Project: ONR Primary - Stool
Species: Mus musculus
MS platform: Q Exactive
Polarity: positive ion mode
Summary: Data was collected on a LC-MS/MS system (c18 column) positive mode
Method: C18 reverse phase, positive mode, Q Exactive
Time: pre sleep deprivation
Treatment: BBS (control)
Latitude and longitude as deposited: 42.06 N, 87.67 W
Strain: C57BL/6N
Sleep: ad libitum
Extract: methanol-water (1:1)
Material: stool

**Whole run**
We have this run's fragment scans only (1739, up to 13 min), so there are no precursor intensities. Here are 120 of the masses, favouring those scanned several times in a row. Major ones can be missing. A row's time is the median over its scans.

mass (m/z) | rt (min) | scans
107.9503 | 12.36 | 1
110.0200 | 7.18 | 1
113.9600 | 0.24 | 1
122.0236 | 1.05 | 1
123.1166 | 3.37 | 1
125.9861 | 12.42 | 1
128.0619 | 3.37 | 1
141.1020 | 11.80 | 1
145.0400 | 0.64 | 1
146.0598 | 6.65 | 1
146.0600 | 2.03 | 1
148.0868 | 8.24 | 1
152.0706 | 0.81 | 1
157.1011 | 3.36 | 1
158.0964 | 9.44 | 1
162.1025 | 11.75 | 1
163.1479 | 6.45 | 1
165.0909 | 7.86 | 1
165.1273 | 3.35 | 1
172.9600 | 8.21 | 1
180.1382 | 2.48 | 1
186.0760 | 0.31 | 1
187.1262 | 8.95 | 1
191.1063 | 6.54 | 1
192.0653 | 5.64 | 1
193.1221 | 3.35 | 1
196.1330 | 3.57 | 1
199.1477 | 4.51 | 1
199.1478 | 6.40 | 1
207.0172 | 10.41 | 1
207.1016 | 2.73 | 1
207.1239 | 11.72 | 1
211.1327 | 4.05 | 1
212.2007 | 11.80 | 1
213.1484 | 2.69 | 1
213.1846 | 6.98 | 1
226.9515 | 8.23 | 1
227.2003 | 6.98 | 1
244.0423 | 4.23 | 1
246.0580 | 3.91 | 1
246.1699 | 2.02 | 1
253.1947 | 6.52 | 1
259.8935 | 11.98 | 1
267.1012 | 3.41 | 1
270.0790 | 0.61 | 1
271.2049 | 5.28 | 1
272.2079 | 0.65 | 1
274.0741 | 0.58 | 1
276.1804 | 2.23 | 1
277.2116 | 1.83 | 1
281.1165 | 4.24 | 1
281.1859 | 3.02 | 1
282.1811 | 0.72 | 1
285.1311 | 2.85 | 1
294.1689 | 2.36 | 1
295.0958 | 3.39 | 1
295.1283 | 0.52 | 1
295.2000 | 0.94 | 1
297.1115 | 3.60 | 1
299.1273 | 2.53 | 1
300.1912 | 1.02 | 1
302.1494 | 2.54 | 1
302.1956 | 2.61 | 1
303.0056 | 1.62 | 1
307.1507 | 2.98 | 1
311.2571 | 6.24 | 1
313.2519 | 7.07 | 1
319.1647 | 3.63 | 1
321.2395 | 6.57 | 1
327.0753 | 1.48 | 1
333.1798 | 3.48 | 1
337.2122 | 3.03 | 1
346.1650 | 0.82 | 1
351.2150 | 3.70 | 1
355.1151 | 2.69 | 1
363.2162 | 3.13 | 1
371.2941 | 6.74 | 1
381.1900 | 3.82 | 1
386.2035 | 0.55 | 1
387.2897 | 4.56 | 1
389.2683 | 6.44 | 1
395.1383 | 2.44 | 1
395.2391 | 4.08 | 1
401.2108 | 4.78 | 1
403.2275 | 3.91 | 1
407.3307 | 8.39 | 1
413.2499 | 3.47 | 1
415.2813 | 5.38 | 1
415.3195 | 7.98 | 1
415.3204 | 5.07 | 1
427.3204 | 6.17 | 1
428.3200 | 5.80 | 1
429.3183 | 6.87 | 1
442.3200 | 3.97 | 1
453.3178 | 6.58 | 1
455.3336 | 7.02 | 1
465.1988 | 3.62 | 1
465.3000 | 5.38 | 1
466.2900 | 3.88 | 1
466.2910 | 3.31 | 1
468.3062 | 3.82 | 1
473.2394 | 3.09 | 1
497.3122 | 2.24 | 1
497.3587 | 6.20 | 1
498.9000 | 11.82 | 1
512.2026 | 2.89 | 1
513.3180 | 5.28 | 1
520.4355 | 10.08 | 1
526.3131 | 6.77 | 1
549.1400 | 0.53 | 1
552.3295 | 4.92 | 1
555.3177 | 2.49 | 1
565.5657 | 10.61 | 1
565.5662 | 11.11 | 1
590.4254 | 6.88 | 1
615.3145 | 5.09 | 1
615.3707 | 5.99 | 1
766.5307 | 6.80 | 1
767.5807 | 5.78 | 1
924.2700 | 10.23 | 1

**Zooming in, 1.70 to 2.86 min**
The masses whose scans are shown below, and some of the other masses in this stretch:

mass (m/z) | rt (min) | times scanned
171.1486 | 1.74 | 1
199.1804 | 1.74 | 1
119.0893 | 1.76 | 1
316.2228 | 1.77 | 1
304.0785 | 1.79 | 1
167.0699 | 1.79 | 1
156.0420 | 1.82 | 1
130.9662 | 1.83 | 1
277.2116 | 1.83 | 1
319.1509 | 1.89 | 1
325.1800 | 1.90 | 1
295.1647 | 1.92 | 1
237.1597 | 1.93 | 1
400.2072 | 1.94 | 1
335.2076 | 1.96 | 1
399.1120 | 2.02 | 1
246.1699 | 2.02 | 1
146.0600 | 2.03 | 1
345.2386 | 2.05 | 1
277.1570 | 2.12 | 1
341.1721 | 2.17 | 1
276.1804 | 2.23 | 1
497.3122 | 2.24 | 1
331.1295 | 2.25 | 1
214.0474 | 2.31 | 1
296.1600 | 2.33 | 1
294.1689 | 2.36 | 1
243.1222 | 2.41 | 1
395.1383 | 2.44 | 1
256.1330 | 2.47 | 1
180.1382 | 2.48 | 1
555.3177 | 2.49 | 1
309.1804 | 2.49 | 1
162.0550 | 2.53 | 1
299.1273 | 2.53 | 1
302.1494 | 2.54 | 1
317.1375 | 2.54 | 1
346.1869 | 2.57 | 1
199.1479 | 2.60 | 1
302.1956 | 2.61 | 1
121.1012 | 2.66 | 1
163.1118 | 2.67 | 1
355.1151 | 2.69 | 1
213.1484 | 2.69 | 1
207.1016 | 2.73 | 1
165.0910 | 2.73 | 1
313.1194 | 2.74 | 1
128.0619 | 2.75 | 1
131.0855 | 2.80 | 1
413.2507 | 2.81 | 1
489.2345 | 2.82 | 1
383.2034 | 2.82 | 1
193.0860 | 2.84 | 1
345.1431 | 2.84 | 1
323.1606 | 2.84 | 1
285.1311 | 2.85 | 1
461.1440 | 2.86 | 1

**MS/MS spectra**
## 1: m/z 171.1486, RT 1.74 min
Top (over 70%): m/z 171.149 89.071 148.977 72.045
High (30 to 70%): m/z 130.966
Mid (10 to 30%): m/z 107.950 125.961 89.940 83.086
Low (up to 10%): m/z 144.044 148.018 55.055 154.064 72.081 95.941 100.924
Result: Tentatively 3-Cyclohexyl-1,1-dimethylurea, CN(C)C(=O)NC1CCCCC1 (C9H18N2O, [M+H]+). Confidence 0.60.
Peak formulas, by exact mass:
  55.055: C4H7+ loss of C5H12N2O
  72.045: C3H6NO+ loss of C6H13N
  83.086: C6H11+ loss of C3H8N2O
  89.071: C3H9N2O+ loss of C6H10
  171.149: C9H19N2O+ (precursor)
Chance of each structure for C9H18N2O [M+H]+:
  60% 3-Cyclohexyl-1,1-dimethylurea, CN(C)C(=O)NC1CCCCC1
  40% not listed

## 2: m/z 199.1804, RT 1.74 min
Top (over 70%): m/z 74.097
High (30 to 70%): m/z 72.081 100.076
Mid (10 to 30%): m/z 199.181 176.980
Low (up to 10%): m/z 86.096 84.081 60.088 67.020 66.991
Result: Ion C11H23N2O+, likely [M+H]+ of C11H22N2O; structure open. Confidence 0.89.
Peak formulas, by exact mass:
  72.081: C4H10N+ loss of C7H13NO
  74.097: C4H12N+ loss of C7H11NO
  84.081: C5H10N+ loss of C6H13NO
  86.096: C5H12N+ loss of C6H11NO
  100.076: C5H10NO+ loss of C6H13N
  199.181: C11H23N2O+ (precursor)
Chance of each structure for C11H22N2O [M+H]+:
  26% 3-cyclohexyl-1,1-diethylurea, CCN(CC)C(=O)NC1CCCCC1
  74% not listed

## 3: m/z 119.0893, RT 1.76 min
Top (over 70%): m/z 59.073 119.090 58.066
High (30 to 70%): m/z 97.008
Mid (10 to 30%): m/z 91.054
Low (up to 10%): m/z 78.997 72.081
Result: Unassigned.

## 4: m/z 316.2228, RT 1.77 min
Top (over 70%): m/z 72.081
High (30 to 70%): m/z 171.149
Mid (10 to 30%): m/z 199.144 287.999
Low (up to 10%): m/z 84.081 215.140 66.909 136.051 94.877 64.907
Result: [M+H]+ of C15H29N3O4; probably CC(C)C(N)C(=O)NC(C(=O)NC(C(=O)O)C(C)C)C(C)C or a near isomer. Confidence 0.74. Likely class: Polypeptides.
Peak formulas, by exact mass:
  72.081: C4H10N+
  84.081: C5H10N+
  136.051: C6H6N3O+
  171.149: C9H19N2O+ loss of C6H11NO3
  199.144: C10H19N2O2+ loss of C5H11NO2
  215.140: C10H19N2O3+ loss of C5H11NO

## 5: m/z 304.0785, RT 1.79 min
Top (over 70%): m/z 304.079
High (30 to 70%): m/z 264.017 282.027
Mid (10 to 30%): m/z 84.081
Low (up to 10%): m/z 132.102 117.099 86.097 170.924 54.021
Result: Fragments with one fitting formula: 132.102 C6H14NO2+, 86.097 C5H12N+, 84.081 C5H10N+. Often a marker: 84.081 (lysine or pipecolate immonium); isomers are possible.

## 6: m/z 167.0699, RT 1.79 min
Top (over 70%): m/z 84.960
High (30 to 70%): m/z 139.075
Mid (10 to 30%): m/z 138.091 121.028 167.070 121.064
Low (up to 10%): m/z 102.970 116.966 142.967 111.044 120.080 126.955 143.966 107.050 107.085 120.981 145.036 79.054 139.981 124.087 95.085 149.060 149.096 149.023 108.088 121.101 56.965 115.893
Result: Ion C9H11O3+, likely [M+H]+ of C9H10O3; structure open. Much of the strong signal is not assigned to this ion.

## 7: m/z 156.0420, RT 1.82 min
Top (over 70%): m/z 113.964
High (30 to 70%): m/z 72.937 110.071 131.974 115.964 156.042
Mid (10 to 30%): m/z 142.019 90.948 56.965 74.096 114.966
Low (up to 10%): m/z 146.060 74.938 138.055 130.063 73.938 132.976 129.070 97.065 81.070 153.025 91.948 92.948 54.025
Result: Best ion formula, uncertain: C8H7NNaO+. This ion alone may not settle the call. Much of the strong signal is not assigned to this ion.

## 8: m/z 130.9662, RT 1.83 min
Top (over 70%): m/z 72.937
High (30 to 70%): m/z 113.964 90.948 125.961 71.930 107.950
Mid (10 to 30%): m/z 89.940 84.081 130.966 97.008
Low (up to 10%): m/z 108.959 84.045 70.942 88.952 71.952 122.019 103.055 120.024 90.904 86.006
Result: Reads as inorganic or metal-containing ion. Confidence 0.80.

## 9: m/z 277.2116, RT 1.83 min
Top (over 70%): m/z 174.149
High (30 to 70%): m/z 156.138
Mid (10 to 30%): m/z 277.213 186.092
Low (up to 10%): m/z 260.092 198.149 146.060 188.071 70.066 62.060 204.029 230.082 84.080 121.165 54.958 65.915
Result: Best ion formula, uncertain: C13H29N2O4+. Confidence 0.66.
Peak formulas, by exact mass:
  62.060: C2H8NO+
  70.066: C4H8N+
  84.080: C5H10N+ loss of C8H19NO4
  156.138: C9H18NO+ loss of C4H11NO3
  174.149: C9H20NO2+ loss of C4H9NO2
  198.149: C11H20NO2+
  277.213: C13H29N2O4+ (precursor)

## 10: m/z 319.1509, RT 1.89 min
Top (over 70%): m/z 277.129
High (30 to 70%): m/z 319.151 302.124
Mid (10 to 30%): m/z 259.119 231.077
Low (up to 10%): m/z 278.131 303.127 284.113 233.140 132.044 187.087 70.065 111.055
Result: Best ion formula, uncertain: C14H19N6O3+. Confidence 0.77.
Peak formulas, by exact mass:
  231.077: C12H11N2O3+ loss of C2H8N4
  233.140: C12H17N4O+ loss of C2H2N2O2
  259.119: C13H15N4O2+ loss of CH4N2O
  277.129: C13H17N4O3+ loss of CH2N2
  284.113: C14H14N5O2+ loss of H2O + NH3
  302.124: C14H16N5O3+ loss of NH3
  319.151: C14H19N6O3+ (precursor)

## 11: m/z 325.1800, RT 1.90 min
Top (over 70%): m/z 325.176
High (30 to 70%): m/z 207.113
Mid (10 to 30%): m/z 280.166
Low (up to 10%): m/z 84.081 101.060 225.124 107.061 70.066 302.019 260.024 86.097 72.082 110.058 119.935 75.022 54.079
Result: Fragments with one fitting formula: 107.061 C6H7N2+, 101.060 C5H9O2+, 86.097 C5H12N+, 84.081 C5H10N+, 70.066 C4H8N+. Often a marker: 84.081 (lysine or pipecolate immonium); isomers are possible.

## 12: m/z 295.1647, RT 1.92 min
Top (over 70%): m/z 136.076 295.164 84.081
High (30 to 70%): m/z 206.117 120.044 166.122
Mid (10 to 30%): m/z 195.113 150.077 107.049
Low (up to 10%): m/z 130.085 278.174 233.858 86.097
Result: Ion C15H23N2O4+, likely [M+H]+ of C15H22N2O4; structure open. Confidence 0.72. Likely class: Carboxylic acids and derivatives.
Peak formulas, by exact mass:
  84.081: C5H10N+
  86.097: C5H12N+
  107.049: C7H7O+ loss of C8H16N2O3
  120.044: C7H6NO+ loss of C8H17NO3
  130.085: C6H12NO2+ loss of C9H11NO2
  136.076: C8H10NO+ loss of C7H13NO3
  166.122: C10H16NO+ loss of C5H7NO3
  195.113: C10H15N2O2+ loss of C5H8O2
  206.117: C12H16NO2+ loss of C3H7NO2
  295.164: C15H23N2O4+ (precursor)
Chance of each structure for C15H22N2O4 [M+H]+:
  12% 2-(6-aminohexanoylamino)-3-(4-hydroxyphenyl)propanoic acid, NCCCCCC(=O)NC(Cc1ccc(O)cc1)C(=O)O
  88% not listed

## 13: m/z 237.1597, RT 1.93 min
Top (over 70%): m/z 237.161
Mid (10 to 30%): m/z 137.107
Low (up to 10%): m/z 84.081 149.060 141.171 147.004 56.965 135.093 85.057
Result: Best ion formula, uncertain: C13H21N2O2+. Confidence 0.71.
Peak formulas, by exact mass:
  84.081: C5H10N+ loss of C8H11NO2
  137.107: C8H13N2+ loss of C5H8O2
  149.060: C9H9O2+ loss of C4H12N2
  237.161: C13H21N2O2+ (precursor)

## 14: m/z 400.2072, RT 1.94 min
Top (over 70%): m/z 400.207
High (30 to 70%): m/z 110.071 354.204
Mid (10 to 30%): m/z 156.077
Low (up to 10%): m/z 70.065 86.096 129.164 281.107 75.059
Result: Best ion formula, uncertain: C18H30N3O7+. This ion alone may not settle the call. Confidence 0.77.
Peak formulas, by exact mass:
  70.065: C4H8N+
  86.096: C5H12N+
  110.071: C5H8N3+
  129.164: C9H21+
  156.077: C6H10N3O2+
  400.207: C18H30N3O7+ (precursor)

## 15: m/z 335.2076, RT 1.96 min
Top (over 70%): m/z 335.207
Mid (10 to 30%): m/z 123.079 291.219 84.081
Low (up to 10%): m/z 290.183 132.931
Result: Ion C17H27N4O3+, likely [M+H]+ of C17H26N4O3; structure open. This scan alone may not settle the call. Confidence 0.71.
Peak formulas, by exact mass:
  84.081: C5H10N+
  123.079: C6H9N3+•
  291.219: C16H27N4O+ loss of CO2
  335.207: C17H27N4O3+ (precursor)

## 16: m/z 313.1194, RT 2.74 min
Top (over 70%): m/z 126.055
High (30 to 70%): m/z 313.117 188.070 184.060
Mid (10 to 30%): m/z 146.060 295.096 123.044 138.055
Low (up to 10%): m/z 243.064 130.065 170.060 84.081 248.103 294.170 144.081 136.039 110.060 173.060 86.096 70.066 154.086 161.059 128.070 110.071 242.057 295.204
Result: Ion C17H17N2O4+, likely [M+H]+ of C17H16N2O4; structure open. Confidence 0.98.
Peak formulas, by exact mass:
  84.081: C5H10N+
  123.044: C7H7O2+ loss of C10H10N2O2
  126.055: C6H8NO2+ loss of C11H9NO2
  130.065: C9H8N+ loss of C8H9NO4
  138.055: C7H8NO2+ loss of C10H9NO2
  144.081: C10H10N+ loss of C7H7NO4
  146.060: C9H8NO+ loss of C8H9NO3
  170.060: C11H8NO+ loss of C6H9NO3
  184.060: C8H10NO4+ loss of C9H7N
  188.070: C11H10NO2+ loss of C6H7NO2
  243.064: C14H11O4+ loss of C3H6N2
  313.117: C17H17N2O4+ (precursor)
Chance of each structure for C17H16N2O4 [M+H]+:
  50% Calipyridone C, Cc1cc(O)cc(=O)n1C(Cc1c[nH]c2ccccc12)C(=O)O
  3% 2-(2,6-dihydroxyanilino)-3-(1H-indol-3-yl)propanoic acid, O=C(O)C(Cc1c[nH]c2ccccc12)Nc1c(O)cccc1O
  47% not listed

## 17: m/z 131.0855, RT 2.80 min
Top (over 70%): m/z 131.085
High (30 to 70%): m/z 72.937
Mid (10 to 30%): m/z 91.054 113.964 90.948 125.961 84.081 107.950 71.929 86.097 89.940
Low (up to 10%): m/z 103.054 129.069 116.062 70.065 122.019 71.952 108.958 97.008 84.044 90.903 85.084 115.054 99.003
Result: Losses from the precursor: C2H4 to 103.054. Fragments with one fitting formula: 129.069 C10H9+, 103.054 C8H7+, 91.054 C7H7+. Often a marker: 91.054 (benzyl or tropylium); isomers are possible.

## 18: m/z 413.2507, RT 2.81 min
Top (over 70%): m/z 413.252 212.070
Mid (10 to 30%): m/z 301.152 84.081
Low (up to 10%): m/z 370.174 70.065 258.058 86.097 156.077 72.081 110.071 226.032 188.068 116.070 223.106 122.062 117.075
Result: Fragments with one fitting formula: 156.077 C6H10N3O2+, 116.070 C5H10NO2+, 110.071 C5H8N3+, 86.097 C5H12N+, 84.081 C5H10N+, 72.081 C4H10N+, 70.065 C4H8N+. Often a marker: 84.081 (lysine or pipecolate immonium); isomers are possible.

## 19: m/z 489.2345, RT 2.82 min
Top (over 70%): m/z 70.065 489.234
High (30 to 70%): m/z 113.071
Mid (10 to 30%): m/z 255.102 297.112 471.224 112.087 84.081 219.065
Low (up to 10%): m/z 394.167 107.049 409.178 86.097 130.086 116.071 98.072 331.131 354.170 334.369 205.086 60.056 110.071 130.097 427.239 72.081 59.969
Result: Ranked ion formulas (unconfirmed): C24H33N4O7+ 0.13; C25H29N8O3+ 0.09. Losses from the precursor: H2O to 471.224. Fragments with one fitting formula: 130.086 C6H12NO2+, 113.071 C5H9N2O+, 107.049 C7H7O+, 86.097 C5H12N+, 84.081 C5H10N+, 70.065 C4H8N+. Often a marker: 70.065 (proline immonium); isomers are possible.

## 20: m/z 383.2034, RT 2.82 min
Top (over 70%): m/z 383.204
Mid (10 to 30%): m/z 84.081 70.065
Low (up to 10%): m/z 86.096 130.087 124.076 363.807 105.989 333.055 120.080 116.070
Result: Fragments with one fitting formula: 130.087 C6H12NO2+, 124.076 C7H10NO+, 120.080 C8H10N+, 116.070 C5H10NO2+, 86.096 C5H12N+, 84.081 C5H10N+, 70.065 C4H8N+. Often a marker: 86.096 (leucine or isoleucine immonium), 84.081 (lysine or pipecolate immonium), 70.065 (proline immonium); isomers are possible.

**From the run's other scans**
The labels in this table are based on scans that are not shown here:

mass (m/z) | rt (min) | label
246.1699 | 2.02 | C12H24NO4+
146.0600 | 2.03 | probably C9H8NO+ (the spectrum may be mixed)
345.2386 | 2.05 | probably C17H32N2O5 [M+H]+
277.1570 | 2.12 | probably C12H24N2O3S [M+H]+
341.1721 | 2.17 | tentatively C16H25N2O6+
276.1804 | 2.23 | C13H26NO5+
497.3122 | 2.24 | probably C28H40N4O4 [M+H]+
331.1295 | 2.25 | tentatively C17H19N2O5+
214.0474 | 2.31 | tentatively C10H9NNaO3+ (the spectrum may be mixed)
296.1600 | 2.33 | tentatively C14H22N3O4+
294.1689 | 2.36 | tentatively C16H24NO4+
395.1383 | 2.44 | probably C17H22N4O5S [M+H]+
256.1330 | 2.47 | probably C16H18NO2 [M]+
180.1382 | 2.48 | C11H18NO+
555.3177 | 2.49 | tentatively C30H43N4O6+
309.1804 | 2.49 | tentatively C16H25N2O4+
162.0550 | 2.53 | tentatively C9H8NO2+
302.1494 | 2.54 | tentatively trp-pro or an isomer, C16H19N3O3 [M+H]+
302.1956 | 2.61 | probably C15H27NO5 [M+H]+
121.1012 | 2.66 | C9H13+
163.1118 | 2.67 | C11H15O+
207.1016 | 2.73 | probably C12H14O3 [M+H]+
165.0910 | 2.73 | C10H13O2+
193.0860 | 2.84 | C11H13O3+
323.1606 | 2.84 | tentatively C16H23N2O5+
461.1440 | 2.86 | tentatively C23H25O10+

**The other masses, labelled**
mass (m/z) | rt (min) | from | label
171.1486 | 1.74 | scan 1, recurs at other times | tentatively 3-Cyclohexyl-1,1-dimethylurea, C9H18N2O [M+H]+ (perhaps background, or a peak's tail)
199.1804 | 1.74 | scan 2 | probably C11H22N2O [M+H]+
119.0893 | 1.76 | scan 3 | unknown
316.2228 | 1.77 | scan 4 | likely CC(C)C(N)C(=O)NC(C(=O)NC(C(=O)O)C(C)C)C(C)C or an isomer, C15H29N3O4 [M+H]+
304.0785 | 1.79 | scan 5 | unknown
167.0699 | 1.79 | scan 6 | probably C9H10O3 [M+H]+ (the spectrum may be mixed)
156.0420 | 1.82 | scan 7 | tentatively C8H7NNaO+ (the spectrum may be mixed)
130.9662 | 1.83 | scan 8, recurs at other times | probably an inorganic or metal-containing ion (perhaps background, or a peak's tail)
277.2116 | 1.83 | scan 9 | tentatively C13H29N2O4+
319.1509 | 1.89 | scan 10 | tentatively C14H19N6O3+
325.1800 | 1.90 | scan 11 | unknown
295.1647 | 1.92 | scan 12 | probably C15H22N2O4 [M+H]+
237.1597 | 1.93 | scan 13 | tentatively C13H21N2O2+
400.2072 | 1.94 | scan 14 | tentatively C18H30N3O7+
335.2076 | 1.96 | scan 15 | probably C17H26N4O3 [M+H]+
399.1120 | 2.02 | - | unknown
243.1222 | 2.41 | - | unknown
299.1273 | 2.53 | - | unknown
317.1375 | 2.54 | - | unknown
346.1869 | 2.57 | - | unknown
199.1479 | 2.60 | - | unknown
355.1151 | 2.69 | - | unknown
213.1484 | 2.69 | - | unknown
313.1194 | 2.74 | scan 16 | probably C17H16N2O4 [M+H]+
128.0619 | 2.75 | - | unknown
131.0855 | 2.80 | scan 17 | unknown
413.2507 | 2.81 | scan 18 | unknown
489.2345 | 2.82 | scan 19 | unknown
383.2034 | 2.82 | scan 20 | unknown
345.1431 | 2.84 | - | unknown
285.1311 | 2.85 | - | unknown